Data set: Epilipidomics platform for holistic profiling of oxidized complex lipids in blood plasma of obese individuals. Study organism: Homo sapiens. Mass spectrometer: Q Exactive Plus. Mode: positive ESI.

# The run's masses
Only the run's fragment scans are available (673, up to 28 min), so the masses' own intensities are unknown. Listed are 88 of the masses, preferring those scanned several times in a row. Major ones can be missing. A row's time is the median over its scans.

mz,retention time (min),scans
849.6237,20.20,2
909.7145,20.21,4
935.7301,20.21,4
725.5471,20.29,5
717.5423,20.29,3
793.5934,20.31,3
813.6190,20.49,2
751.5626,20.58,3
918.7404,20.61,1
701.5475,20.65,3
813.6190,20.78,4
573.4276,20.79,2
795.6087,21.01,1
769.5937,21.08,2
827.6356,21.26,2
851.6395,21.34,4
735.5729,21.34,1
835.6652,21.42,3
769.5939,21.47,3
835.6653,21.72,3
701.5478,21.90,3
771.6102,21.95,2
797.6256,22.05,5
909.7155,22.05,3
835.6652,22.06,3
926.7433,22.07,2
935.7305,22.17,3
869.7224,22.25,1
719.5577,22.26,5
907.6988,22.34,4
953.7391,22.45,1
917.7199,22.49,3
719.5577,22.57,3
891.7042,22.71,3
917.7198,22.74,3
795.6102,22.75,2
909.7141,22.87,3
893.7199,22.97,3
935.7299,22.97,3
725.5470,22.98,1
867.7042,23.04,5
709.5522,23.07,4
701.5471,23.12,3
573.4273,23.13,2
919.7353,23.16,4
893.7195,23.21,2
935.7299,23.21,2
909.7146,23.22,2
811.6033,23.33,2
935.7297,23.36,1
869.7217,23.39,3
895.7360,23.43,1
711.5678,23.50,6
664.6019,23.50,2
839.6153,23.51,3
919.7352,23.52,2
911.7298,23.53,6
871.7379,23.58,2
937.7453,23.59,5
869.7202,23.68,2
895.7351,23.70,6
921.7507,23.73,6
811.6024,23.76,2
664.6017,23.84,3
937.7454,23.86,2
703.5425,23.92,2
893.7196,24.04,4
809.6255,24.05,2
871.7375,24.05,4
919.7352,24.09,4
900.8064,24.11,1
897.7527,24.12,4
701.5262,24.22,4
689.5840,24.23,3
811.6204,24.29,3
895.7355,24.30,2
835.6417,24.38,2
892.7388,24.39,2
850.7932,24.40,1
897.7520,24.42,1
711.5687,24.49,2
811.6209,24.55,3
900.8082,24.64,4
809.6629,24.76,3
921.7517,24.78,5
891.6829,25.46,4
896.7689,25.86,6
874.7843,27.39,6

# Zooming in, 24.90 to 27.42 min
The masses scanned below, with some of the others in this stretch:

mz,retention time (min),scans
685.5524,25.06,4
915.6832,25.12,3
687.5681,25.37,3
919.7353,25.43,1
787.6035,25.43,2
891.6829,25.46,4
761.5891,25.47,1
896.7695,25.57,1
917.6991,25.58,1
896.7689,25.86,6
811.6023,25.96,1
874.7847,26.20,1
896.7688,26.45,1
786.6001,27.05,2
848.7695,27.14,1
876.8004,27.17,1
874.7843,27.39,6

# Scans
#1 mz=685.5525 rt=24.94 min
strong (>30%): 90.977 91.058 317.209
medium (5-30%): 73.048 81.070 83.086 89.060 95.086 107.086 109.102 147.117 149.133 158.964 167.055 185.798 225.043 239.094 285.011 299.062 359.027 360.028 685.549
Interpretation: Ion C45H74NaO3+, likely [M+Na]+ of C45H74O3; structure open. Some main peaks are unassigned, so the spectrum may be mixed.

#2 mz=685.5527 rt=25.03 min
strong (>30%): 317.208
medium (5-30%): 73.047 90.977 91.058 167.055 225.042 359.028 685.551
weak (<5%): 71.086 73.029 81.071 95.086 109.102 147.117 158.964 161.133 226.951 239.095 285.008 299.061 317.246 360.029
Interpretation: Ion C45H74NaO3+, likely [M+Na]+ of C45H74O3; structure open.

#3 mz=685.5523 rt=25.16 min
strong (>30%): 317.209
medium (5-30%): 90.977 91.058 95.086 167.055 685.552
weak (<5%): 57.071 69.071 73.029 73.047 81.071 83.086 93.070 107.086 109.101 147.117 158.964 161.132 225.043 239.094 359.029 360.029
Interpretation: Ion C45H74NaO3+, likely [M+Na]+ of C45H74O3; structure open.

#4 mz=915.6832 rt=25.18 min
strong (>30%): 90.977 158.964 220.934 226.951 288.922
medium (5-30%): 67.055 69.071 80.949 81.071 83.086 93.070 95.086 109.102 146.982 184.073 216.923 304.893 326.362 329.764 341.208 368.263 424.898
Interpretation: Low-mass fragments fit 109.102 C8H13+, 95.086 C7H11+, 93.070 C7H9+, 83.086 C6H11+, 81.071 C6H9+, 69.071 C5H9+.

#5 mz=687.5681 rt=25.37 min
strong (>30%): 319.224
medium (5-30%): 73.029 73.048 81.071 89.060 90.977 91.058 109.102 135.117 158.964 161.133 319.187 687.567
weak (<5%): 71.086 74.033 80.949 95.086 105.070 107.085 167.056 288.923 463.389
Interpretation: Ion formula C45H76NaO3+; adduct and structure open.

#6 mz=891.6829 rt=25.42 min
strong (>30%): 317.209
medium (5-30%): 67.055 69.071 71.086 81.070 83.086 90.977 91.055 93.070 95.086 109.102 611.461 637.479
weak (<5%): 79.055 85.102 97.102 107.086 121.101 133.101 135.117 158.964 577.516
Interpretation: Low-mass fragments fit 109.102 C8H13+, 95.086 C7H11+, 93.070 C7H9+, 91.055 C7H7+, 83.086 C6H11+, 81.070 C6H9+, 71.086 C5H11+, 69.071 C5H9+.

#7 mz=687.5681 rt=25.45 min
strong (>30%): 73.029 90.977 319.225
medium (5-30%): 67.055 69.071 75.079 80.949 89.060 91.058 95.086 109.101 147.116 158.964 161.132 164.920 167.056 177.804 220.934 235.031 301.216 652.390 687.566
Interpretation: Likely the lipid CE 18:2;O (C45H76O3, [M+Na]+).
Peaks:
- 67.055 C5H7+
- 69.071 C5H9+
- 73.029 C3H5O2+
- 95.086 C7H11+
- 109.101 C8H13+
- 319.225 C18H32NaO3+
- 687.566 precursor

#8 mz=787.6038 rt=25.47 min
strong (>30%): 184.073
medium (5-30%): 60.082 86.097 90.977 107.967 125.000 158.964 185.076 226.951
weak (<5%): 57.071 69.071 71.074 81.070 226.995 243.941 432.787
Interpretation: Ion formula C44H85NO8P+; adduct and structure open. Class: Glycerophospholipids. What was isolated is the M+1 isotope of that ion.

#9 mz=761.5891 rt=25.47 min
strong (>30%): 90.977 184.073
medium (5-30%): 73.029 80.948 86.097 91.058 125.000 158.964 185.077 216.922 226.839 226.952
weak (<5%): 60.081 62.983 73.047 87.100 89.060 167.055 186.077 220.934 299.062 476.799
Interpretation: Low-mass fragments fit 86.097 C5H12N+, 73.029 C3H5O2+.

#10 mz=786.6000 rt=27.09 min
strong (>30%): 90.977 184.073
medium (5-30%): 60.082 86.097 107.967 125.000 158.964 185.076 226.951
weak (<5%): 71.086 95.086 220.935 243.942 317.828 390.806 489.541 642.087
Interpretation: Lipid: PC 36:2 (C44H84NO8P, [M+H]+).
Peaks:
- 60.082 C3H10N+
- 86.097 C5H12N+

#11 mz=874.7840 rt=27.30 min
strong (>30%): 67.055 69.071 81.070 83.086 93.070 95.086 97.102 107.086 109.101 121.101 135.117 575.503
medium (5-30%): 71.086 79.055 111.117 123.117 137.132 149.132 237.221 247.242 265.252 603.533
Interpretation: Best ion formula, uncertain: C55H104NO6+.
Peaks:
- 67.055 C5H7+
- 69.071 C5H9+
- 71.086 C5H11+
- 79.055 C6H7+
- 81.070 C6H9+
- 83.086 C6H11+
- 93.070 C7H9+
- 95.086 C7H11+
- 97.102 C7H13+
- 107.086 C8H11+
- 109.101 C8H13+
- 111.117 C8H15+
- 137.132 C10H17+
- 237.221 C16H29O+

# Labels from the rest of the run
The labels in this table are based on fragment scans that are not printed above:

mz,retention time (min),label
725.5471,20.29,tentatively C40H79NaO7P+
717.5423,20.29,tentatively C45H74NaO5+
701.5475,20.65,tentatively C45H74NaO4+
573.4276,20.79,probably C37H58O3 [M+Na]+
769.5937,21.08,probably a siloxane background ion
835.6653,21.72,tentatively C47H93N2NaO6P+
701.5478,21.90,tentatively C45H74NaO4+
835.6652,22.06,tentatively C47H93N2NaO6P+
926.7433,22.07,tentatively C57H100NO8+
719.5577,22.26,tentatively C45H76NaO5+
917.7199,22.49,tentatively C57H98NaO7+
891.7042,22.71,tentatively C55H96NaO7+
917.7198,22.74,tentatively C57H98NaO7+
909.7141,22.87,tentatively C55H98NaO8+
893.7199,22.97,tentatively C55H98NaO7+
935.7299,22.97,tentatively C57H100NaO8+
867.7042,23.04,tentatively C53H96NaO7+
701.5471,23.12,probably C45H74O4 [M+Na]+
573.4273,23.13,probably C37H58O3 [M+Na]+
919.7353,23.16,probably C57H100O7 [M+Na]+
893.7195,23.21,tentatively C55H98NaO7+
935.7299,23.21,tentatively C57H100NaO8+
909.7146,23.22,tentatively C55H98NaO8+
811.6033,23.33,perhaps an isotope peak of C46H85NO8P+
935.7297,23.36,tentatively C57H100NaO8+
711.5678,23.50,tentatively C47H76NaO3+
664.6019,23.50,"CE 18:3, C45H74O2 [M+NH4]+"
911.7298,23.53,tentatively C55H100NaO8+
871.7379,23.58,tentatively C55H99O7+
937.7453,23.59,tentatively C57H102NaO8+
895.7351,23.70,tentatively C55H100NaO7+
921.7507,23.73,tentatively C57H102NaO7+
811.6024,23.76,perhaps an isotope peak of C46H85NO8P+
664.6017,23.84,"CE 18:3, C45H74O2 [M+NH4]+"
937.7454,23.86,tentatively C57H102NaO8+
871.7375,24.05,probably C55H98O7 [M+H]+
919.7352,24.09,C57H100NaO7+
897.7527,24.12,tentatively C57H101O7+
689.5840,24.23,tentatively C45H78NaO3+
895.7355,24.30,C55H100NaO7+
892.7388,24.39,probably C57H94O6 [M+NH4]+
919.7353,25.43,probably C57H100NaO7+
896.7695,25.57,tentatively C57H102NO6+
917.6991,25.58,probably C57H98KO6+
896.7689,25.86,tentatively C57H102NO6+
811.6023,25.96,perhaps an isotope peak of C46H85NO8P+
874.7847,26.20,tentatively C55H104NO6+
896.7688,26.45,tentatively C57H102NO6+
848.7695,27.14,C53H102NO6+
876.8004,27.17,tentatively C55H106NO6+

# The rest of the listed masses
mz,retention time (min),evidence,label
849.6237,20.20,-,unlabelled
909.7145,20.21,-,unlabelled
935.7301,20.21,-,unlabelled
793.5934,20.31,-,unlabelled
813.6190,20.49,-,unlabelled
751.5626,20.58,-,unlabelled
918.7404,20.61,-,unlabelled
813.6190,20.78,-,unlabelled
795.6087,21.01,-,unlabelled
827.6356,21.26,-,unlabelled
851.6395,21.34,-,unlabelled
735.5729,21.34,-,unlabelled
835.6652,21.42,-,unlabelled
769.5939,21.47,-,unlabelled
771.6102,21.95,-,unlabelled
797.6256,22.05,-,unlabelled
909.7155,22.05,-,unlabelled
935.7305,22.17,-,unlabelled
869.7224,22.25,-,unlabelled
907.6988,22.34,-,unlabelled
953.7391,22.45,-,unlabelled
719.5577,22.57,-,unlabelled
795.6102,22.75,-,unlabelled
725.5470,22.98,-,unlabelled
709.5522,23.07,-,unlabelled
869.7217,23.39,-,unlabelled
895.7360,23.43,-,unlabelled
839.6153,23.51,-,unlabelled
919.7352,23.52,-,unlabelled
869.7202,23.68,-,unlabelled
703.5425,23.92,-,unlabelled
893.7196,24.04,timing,probably [M+Na]+ of the molecule that gives 871.7375 (C55H98O7)
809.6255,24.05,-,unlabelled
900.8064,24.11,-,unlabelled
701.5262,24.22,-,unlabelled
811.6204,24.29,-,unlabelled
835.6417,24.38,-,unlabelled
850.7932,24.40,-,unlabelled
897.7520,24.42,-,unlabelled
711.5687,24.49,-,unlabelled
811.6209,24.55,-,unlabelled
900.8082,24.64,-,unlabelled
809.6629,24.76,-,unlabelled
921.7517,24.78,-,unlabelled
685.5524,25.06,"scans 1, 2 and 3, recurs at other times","probably C45H74O3 [M+Na]+ (the spectrum may be mixed) (perhaps background, or a peak's tail)"
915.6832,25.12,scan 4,unlabelled
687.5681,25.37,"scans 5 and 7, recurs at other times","likely CE 18:2;O, C45H76O3 [M+Na]+ (perhaps background, or a peak's tail)"
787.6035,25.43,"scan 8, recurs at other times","perhaps an isotope peak of C44H85NO8P+ (perhaps background, or a peak's tail)"
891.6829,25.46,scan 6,unlabelled
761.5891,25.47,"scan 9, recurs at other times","unlabelled (perhaps background, or a peak's tail)"
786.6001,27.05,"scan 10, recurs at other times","PC 36:2, C44H84NO8P [M+H]+ (perhaps background, or a peak's tail)"
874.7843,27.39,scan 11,tentatively C55H104NO6+

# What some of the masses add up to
- At 24.05 min, 2 masses probably come from one molecule, C55H98O7: 871.7375 [M+H]+ and 893.7196 [M+Na]+.